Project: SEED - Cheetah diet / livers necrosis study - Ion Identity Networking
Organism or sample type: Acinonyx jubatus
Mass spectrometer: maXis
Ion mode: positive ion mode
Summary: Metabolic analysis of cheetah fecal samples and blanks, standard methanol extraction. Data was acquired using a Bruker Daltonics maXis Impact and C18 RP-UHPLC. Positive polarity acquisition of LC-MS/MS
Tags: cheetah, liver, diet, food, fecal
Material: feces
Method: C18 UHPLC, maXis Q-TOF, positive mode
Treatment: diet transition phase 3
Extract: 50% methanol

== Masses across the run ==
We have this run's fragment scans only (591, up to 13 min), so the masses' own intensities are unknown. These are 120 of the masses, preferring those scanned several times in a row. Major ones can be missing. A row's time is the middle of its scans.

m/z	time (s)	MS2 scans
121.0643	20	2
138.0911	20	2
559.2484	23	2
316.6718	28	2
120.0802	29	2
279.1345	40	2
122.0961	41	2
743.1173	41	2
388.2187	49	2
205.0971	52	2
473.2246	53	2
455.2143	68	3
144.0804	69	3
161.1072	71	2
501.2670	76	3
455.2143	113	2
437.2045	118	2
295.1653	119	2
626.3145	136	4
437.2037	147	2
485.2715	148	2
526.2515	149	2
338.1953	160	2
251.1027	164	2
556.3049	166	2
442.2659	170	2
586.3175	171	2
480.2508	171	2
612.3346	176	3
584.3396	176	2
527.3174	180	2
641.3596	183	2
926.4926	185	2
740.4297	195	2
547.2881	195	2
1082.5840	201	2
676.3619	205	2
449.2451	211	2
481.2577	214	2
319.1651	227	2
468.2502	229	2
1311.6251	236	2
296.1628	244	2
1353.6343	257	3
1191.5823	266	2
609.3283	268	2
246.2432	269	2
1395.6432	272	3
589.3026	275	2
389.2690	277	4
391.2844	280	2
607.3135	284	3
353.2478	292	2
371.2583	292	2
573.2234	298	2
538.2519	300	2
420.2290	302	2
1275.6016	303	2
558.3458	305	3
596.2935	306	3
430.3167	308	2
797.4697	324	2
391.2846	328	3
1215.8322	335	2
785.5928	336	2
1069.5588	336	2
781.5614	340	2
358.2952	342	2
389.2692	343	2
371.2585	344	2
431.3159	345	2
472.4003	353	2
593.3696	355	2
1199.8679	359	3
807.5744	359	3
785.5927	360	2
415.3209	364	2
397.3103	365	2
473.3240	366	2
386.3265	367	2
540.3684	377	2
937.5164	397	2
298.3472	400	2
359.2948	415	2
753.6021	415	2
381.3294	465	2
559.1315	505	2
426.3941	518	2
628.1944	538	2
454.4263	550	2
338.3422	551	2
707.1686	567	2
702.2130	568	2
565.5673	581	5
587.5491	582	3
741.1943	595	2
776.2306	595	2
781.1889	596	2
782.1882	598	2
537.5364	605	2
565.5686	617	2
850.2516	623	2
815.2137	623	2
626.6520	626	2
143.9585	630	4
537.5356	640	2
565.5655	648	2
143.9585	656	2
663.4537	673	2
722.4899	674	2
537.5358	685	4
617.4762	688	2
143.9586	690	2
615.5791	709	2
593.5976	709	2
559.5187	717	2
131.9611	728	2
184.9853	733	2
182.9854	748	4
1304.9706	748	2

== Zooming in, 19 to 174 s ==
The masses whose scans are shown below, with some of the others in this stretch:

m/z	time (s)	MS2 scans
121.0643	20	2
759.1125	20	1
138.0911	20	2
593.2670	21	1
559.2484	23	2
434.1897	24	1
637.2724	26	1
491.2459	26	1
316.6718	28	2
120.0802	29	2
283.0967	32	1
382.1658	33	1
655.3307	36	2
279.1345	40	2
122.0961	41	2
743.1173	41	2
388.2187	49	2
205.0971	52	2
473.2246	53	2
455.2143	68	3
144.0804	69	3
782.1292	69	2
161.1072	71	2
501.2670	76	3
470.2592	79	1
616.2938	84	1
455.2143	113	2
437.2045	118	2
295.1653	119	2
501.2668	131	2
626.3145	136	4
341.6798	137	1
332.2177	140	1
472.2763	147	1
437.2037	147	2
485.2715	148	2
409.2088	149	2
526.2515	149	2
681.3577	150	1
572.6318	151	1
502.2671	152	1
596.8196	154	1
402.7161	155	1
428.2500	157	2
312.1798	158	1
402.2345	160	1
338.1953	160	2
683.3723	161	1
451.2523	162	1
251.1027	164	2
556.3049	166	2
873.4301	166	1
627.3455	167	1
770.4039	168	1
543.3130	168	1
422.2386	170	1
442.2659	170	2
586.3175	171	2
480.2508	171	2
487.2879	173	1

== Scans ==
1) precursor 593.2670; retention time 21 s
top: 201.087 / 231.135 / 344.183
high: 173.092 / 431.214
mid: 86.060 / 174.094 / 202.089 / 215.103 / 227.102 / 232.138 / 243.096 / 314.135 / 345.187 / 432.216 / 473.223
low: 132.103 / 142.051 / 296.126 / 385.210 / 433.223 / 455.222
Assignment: Ion C24H41N4O13+, likely [M+H]+ of C24H40N4O13; structure open. Confidence 0.93.
Possible structures for C24H40N4O13 [M+H]+ (probability): CC(C)C(NC(=O)C1CC(O)CN1C(=O)C1CC(O)CN1C(=O)C(N)COC1OC(CO)C(O)C(O)C1O)C(=O)O (in silico) (0.14); none of these (0.86)
Peak assignments: m/z 86.060 C4H8NO+; m/z 173.092 C7H13N2O3+; m/z 201.087 C8H13N2O4+; m/z 227.102 C10H15N2O4+; m/z 314.135 C15H22O7+•; m/z 344.183 C17H28O7+•; m/z 473.223 C20H33N4O9+ (C4H8O4 lost)

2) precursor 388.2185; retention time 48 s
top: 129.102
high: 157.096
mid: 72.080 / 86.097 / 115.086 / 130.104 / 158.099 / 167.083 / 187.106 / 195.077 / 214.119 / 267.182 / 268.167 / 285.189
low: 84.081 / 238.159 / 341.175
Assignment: Ion C16H30N5O6+, likely [M+H]+ of C16H29N5O6; structure open. Confidence 0.93.
Peak assignments: m/z 72.080 C4H10N+; m/z 84.081 C5H10N+; m/z 115.086 C5H11N2O+; m/z 129.102 C6H13N2O+; m/z 157.096 C7H13N2O2+; m/z 187.106 C8H15N2O3+; m/z 214.119 C9H16N3O3+ (C7H14N2O3 lost)

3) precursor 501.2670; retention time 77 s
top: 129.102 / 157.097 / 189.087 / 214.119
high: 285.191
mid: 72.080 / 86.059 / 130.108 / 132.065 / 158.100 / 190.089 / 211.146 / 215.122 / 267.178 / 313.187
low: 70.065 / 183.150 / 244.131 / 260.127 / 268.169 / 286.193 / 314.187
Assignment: Ion C21H37N6O8+, likely [M+H]+ of C21H36N6O8; structure open. Confidence 0.91.
Possible structures for C21H36N6O8 [M+H]+ (probability): CC(C)C(NC(=O)CN)C(=O)NCC(=O)NC(C(=O)N1CC(O)CC1C(=O)NCC(=O)O)C(C)C (in silico) (0.14); none of these (0.86)
Peak assignments: m/z 70.065 C4H8N+; m/z 72.080 C4H10N+; m/z 86.059 C4H8NO+; m/z 129.102 C6H13N2O+; m/z 132.065 C5H10NO3+; m/z 157.097 C7H13N2O2+; m/z 189.087 C7H13N2O4+; m/z 214.119 C9H16N3O3+; m/z 268.169 C18H22NO+; m/z 285.191 C13H25N4O3+

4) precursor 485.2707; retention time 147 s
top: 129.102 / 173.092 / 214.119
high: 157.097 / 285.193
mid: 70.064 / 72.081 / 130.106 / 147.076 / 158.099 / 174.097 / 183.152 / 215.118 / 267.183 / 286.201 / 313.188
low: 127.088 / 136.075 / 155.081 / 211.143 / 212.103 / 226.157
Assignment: Ion C21H37N6O7+, likely [M+H]+ of C21H36N6O7; structure open. Confidence 0.88.
Possible structures for C21H36N6O7 [M+H]+ (probability): CC(C)C(NC(=O)CN)C(=O)NCC(=O)NC(C(=O)N1CCCC1C(=O)NCC(=O)O)C(C)C (in silico) (0.19); none of these (0.81)
Peak assignments: m/z 70.064 C4H8N+; m/z 72.081 C4H10N+; m/z 129.102 C6H13N2O+; m/z 147.076 C5H11N2O3+; m/z 155.081 C7H11N2O2+; m/z 157.097 C7H13N2O2+; m/z 173.092 C7H13N2O3+; m/z 211.143 C11H19N2O2+; m/z 215.118 C13H15N2O+; m/z 286.201 C15H28NO4+ (C6H9N5O3 lost)

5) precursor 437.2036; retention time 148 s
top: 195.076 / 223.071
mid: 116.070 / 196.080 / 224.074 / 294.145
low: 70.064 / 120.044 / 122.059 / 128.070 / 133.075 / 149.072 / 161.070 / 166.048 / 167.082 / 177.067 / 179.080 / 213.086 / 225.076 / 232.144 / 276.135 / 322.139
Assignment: Best ion formula, uncertain: C20H29N4O7+. Confidence 0.58.
Peak assignments: m/z 116.070 C5H10NO2+; m/z 195.076 C9H11N2O3+; m/z 223.071 C10H11N2O4+; m/z 322.139 C15H20N3O5+ (C5H9NO2 lost)

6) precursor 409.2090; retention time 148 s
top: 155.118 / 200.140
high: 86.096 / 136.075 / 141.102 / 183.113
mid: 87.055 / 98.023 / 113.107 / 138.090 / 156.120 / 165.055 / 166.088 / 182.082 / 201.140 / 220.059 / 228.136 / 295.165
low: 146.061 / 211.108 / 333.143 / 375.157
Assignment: Tentatively Asn-Leu-Tyr, CC(C)CC(NC(=O)C(N)CC(N)=O)C(=O)NC(Cc1ccc(O)cc1)C(=O)O or a related isomer (C19H28N4O6, [M+H]+). Confidence 0.52.
Possible structures for C19H28N4O6 [M+H]+ (probability): Asn-Leu-Tyr, CC(C)CC(NC(=O)C(N)CC(N)=O)C(=O)NC(Cc1ccc(O)cc1)C(=O)O (0.42); Asn-Ile-Tyr, CCC(C)C(NC(=O)C(N)CC(N)=O)C(=O)NC(Cc1ccc(O)cc1)C(=O)O (0.10); none of these (0.48)
Peak assignments: m/z 86.096 C5H12N+; m/z 87.055 C3H7N2O+; m/z 98.023 C4H4NO2+; m/z 113.107 C6H13N2+; m/z 136.075 C8H10NO+; m/z 138.090 C8H12NO+; m/z 141.102 C7H13N2O+; m/z 155.118 C8H15N2O+; m/z 165.055 C9H9O3+; m/z 183.113 C9H15N2O2+; m/z 200.140 C9H18N3O2+; m/z 295.165 C15H23N2O4+ (C4H6N2O2 lost); m/z 333.143 C17H21N2O5+ (C2H8N2O lost)

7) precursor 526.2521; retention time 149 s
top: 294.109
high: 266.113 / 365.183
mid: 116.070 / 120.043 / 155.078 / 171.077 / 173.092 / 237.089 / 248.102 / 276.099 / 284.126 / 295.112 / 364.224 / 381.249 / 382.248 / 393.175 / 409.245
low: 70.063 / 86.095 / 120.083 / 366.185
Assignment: Low-mass fragments fit 173.092 C7H13N2O3+, 116.070 C5H10NO2+.

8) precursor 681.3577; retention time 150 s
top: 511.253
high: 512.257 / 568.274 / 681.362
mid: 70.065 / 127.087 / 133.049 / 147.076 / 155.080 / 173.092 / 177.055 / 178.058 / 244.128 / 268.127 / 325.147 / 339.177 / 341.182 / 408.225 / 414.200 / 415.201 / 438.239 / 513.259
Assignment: Low-mass fragments fit 147.076 C5H11N2O3+, 133.049 C5H9O4+, 70.065 C4H8N+.

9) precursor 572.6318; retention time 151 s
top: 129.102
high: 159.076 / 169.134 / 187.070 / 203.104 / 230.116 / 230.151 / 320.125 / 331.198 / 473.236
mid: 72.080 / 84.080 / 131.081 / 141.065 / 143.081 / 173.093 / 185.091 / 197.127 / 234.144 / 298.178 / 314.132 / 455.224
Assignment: Low-mass fragments fit 169.134 C9H17N2O+, 159.076 C6H11N2O3+, 143.081 C6H11N2O2+, 141.065 C6H9N2O2+, 131.081 C5H11N2O2+, 129.102 C6H13N2O+, 84.080 C5H10N+.

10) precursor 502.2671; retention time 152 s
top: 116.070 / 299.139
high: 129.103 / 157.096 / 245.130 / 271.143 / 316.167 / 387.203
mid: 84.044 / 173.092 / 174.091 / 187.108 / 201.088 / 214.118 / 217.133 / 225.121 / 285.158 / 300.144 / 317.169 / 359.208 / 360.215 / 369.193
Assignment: Best ion formula, uncertain: C25H36N5O6+. Confidence 0.65.
Peak assignments: m/z 84.044 C4H6NO+; m/z 116.070 C5H10NO2+; m/z 129.103 C6H13N2O+; m/z 157.096 C7H13N2O2+; m/z 173.092 C7H13N2O3+; m/z 174.091 C11H12NO+; m/z 187.108 C8H15N2O3+; m/z 214.118 C9H16N3O3+; m/z 217.133 C13H17N2O+; m/z 271.143 C16H19N2O2+; m/z 285.158 C17H21N2O2+; m/z 299.139 C17H19N2O3+; m/z 316.167 C19H24O4+•; m/z 359.208 C21H29NO4+•

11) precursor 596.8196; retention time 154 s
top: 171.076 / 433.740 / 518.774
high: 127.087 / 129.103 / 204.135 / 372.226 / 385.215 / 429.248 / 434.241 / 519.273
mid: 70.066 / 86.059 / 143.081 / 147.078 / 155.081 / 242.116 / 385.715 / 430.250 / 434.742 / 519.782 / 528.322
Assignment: Low-mass fragments fit 171.076 C7H11N2O3+, 155.081 C7H11N2O2+, 143.081 C6H11N2O2+, 127.087 C6H11N2O+, 86.059 C4H8NO+.

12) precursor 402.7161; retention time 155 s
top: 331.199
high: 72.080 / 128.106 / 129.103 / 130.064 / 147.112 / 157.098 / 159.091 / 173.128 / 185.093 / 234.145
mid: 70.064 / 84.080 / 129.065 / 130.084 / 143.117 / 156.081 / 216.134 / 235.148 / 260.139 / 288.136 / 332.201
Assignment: Low-mass fragments fit 173.128 C8H17N2O2+, 159.091 C10H11N2+, 156.081 C11H10N+, 147.112 C6H15N2O2+, 130.064 C9H8N+, 129.065 C5H9N2O2+, 84.080 C5H10N+.

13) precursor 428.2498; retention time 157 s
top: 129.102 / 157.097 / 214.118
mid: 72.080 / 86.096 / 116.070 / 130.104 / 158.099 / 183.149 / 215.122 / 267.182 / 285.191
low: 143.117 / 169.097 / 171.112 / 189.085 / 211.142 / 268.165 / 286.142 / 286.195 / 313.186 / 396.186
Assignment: Tentatively CC(C)C(NC(=O)CN)C(=O)NCC(=O)NC(C(=O)N1CCCC1C(=O)O)C(C)C or a related isomer (C19H33N5O6, [M+H]+). Confidence 0.61.
Peak assignments: m/z 72.080 C4H10N+; m/z 86.096 C5H12N+; m/z 116.070 C5H10NO2+; m/z 129.102 C6H13N2O+; m/z 143.117 C7H15N2O+; m/z 157.097 C7H13N2O2+; m/z 183.149 C10H19N2O+; m/z 214.118 C9H16N3O3+; m/z 285.191 C13H25N4O3+ (C6H9NO3 lost)

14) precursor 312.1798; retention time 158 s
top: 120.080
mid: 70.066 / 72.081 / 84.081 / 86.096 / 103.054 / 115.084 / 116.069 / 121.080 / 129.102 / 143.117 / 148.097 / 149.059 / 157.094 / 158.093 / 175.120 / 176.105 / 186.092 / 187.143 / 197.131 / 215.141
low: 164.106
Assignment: Low-mass fragments fit 143.117 C7H15N2O+, 129.102 C6H13N2O+, 120.080 C8H10N+, 103.054 C8H7+, 86.096 C5H12N+, 84.081 C5H10N+. Formula candidates: C16H26NO5+ 0.13.

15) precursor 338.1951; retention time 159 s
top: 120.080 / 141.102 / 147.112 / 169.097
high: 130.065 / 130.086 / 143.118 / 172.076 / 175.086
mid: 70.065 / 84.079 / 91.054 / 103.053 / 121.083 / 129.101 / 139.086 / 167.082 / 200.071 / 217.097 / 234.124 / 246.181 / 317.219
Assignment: Low-mass fragments fit 147.112 C6H15N2O2+, 141.102 C7H13N2O+, 139.086 C7H11N2O+, 130.086 C6H12NO2+, 130.065 C9H8N+, 120.080 C8H10N+, 91.054 C7H7+, 70.065 C4H8N+.

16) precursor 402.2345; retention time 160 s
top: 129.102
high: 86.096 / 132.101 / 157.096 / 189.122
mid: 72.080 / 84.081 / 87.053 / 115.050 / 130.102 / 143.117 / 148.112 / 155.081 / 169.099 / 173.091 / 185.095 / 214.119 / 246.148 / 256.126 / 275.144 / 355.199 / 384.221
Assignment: Ion C17H32N5O6+, likely [M+H]+ of C17H31N5O6; structure open. Confidence 0.89.
Possible structures for C17H31N5O6 [M+H]+ (probability): CC(C)CC(NC(=O)CNC(=O)CNC(=O)C(NC(=O)CN)C(C)C)C(=O)O (in silico) (0.19); none of these (0.81)
Peak assignments: m/z 72.080 C4H10N+; m/z 84.081 C5H10N+; m/z 86.096 C5H12N+; m/z 115.050 C4H7N2O2+; m/z 129.102 C6H13N2O+; m/z 132.101 C6H14NO2+; m/z 143.117 C7H15N2O+; m/z 148.112 C10H14N+; m/z 155.081 C7H11N2O2+; m/z 157.096 C7H13N2O2+; m/z 173.091 C7H13N2O3+; m/z 185.095 C13H13O+; m/z 189.122 C8H17N2O3+; m/z 246.148 C15H20NO2+

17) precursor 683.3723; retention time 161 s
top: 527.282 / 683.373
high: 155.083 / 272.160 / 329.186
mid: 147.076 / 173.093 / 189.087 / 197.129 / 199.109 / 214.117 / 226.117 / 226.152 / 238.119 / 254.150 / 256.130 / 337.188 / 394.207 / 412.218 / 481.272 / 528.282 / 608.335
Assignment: Low-mass fragments fit 147.076 C5H11N2O3+.

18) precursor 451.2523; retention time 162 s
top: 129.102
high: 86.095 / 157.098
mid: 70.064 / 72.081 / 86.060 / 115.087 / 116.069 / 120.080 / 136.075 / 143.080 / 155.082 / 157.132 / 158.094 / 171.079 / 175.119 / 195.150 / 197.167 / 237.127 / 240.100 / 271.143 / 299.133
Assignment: Low-mass fragments fit 136.075 C8H10NO+, 129.102 C6H13N2O+, 115.087 C5H11N2O+, 86.060 C4H8NO+, 72.081 C4H10N+.

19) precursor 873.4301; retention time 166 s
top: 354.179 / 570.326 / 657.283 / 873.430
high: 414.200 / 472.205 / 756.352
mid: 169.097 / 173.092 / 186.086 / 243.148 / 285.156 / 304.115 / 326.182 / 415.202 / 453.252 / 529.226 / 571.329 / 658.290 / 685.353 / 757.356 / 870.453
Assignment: Low-mass fragments fit 173.092 C7H13N2O3+, 169.097 C8H13N2O2+.

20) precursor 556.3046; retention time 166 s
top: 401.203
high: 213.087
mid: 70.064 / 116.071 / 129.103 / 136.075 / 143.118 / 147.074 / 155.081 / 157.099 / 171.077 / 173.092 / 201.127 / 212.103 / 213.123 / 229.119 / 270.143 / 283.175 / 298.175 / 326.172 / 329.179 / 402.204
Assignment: Low-mass fragments fit 173.092 C7H13N2O3+, 155.081 C7H11N2O2+, 143.118 C7H15N2O+, 116.071 C5H10NO2+.

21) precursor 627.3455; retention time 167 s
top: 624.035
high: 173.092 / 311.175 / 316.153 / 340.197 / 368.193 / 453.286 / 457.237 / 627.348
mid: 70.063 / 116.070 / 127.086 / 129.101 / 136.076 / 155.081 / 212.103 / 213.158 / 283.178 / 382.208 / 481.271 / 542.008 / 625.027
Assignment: Best ion formula, uncertain: C27H47N8O9+. Another ion of the same compound would help confirm this. Confidence 0.72.
Peak assignments: m/z 116.070 C5H10NO2+; m/z 127.086 C6H11N2O+; m/z 129.101 C6H13N2O+; m/z 155.081 C7H11N2O2+; m/z 173.092 C7H13N2O3+; m/z 212.103 C9H14N3O3+; m/z 283.178 C16H21N5+•; m/z 311.175 C19H23N2O2+; m/z 340.197 C15H26N5O4+; m/z 382.208 C17H28N5O5+; m/z 481.271 C17H37N8O8+ (C10H10O lost); m/z 627.348 precursor

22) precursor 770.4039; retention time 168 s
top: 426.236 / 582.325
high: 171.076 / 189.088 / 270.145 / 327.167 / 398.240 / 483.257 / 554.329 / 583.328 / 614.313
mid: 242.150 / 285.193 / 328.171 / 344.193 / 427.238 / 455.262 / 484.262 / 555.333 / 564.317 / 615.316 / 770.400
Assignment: Low-mass fragments fit 171.076 C7H11N2O3+.

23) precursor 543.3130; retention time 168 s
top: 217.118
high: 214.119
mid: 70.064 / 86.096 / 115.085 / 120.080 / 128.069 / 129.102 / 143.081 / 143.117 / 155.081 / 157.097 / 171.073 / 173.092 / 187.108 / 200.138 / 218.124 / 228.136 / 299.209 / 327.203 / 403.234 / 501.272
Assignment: Ion C24H43N6O8+, likely [M+H]+ of C24H42N6O8; structure open. Confidence 0.71.
Peak assignments: m/z 70.064 C4H8N+; m/z 86.096 C5H12N+; m/z 120.080 C8H10N+; m/z 128.069 C6H10NO2+; m/z 129.102 C6H13N2O+; m/z 143.081 C6H11N2O2+; m/z 143.117 C7H15N2O+; m/z 155.081 C7H11N2O2+; m/z 157.097 C7H13N2O2+; m/z 173.092 C7H13N2O3+; m/z 187.108 C8H15N2O3+; m/z 217.118 C9H17N2O4+

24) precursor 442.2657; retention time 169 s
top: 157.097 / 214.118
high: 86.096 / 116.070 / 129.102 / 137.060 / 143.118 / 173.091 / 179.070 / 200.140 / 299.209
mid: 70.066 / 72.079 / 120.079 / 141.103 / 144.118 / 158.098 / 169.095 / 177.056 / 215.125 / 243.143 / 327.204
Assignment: Ion C20H36N5O6+, likely [M+H]+ of C20H35N5O6; structure open. Confidence 0.91. Likely class: Polypeptides.
Peak assignments: m/z 70.066 C4H8N+; m/z 86.096 C5H12N+; m/z 116.070 C5H10NO2+; m/z 129.102 C6H13N2O+; m/z 137.060 C8H9O2+; m/z 141.103 C7H13N2O+; m/z 143.118 C7H15N2O+; m/z 157.097 C7H13N2O2+; m/z 169.095 C6H11N5O+•; m/z 173.091 C7H13N2O3+; m/z 179.070 C10H11O3+; m/z 200.140 C9H18N3O2+; m/z 214.118 C9H16N3O3+

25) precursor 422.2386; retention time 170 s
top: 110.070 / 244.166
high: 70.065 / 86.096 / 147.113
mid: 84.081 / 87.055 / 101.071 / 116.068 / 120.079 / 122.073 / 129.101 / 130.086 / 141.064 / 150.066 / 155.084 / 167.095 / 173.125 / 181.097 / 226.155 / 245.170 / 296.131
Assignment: Low-mass fragments fit 130.086 C6H12NO2+, 129.101 C6H13N2O+, 101.071 C4H9N2O+, 87.055 C3H7N2O+, 86.096 C5H12N+, 84.081 C5H10N+, 70.065 C4H8N+.

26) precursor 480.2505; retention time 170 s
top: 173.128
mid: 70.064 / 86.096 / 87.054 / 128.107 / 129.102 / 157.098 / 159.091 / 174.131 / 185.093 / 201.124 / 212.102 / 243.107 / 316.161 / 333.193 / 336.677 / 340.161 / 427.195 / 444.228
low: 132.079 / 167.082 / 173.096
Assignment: Low-mass fragments fit 173.128 C8H17N2O2+, 159.091 C10H11N2+, 129.102 C6H13N2O+, 128.107 C7H14NO+, 86.096 C5H12N+. Formula candidates: C22H39N3NaO5S+ 0.09.

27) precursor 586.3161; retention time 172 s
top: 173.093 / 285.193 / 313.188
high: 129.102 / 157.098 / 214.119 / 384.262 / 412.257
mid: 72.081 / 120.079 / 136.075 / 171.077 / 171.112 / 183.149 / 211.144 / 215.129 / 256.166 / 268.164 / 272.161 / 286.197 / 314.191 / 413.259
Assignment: Low-mass fragments fit 171.112 C8H15N2O2+, 136.075 C8H10NO+, 129.102 C6H13N2O+, 72.081 C4H10N+.

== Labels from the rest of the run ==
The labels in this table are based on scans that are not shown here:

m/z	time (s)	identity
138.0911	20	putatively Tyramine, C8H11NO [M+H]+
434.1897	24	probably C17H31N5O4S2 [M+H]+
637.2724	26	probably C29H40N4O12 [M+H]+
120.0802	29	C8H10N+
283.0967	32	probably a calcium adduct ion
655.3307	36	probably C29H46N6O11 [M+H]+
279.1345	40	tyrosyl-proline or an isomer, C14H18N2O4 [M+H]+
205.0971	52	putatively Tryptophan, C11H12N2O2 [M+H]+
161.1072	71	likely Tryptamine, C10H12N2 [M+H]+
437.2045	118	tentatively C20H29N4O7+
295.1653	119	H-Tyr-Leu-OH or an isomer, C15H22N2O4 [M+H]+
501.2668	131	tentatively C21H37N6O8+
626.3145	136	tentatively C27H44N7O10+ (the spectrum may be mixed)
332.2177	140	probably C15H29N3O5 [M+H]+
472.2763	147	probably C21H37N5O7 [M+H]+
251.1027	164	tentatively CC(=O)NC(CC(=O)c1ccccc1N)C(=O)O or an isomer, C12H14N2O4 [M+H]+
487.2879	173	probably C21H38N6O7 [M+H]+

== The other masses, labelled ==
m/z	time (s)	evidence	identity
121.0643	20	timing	probably [M+H-NH3]+ of the molecule that gives 138.0911 (putatively Tyramine)
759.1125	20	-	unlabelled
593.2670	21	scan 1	probably C24H40N4O13 [M+H]+
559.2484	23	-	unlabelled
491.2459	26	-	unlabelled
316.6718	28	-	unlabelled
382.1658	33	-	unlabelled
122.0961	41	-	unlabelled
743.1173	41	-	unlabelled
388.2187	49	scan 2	probably C16H29N5O6 [M+H]+
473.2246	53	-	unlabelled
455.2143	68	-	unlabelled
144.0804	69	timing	probably [M+H-NH3]+ of the molecule that gives 161.1072 (likely Tryptamine)
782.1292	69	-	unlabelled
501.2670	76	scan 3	probably C21H36N6O8 [M+H]+
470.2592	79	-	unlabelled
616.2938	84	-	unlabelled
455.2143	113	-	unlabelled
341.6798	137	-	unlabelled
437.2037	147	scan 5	tentatively C20H29N4O7+
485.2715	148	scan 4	probably C21H36N6O7 [M+H]+
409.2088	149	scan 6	tentatively Asn-Leu-Tyr or an isomer, C19H28N4O6 [M+H]+
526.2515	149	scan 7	unlabelled
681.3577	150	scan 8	unlabelled
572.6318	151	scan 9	unlabelled
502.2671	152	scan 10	tentatively C25H36N5O6+
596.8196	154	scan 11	unlabelled
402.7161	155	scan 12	unlabelled
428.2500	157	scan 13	tentatively CC(C)C(NC(=O)CN)C(=O)NCC(=O)NC(C(=O)N1CCCC1C(=O)O)C(C)C or an isomer, C19H33N5O6 [M+H]+
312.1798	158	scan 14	unlabelled
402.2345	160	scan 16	probably C17H31N5O6 [M+H]+
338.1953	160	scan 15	unlabelled
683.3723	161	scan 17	unlabelled
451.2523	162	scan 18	unlabelled
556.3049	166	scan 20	unlabelled
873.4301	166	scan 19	unlabelled
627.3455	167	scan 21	tentatively C27H47N8O9+
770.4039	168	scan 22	unlabelled
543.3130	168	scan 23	probably C24H42N6O8 [M+H]+
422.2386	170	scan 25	unlabelled
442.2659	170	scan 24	probably C20H35N5O6 [M+H]+
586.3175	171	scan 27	unlabelled
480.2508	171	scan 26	unlabelled

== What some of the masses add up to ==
- At 20 s, 2 masses probably come from one molecule, putatively Tyramine (C8H11NO): 138.0911 [M+H]+ and 121.0643 [M+H-NH3]+.
- At 71 s, 2 masses probably come from one molecule, likely Tryptamine (C10H12N2): 161.1072 [M+H]+ and 144.0804 [M+H-NH3]+.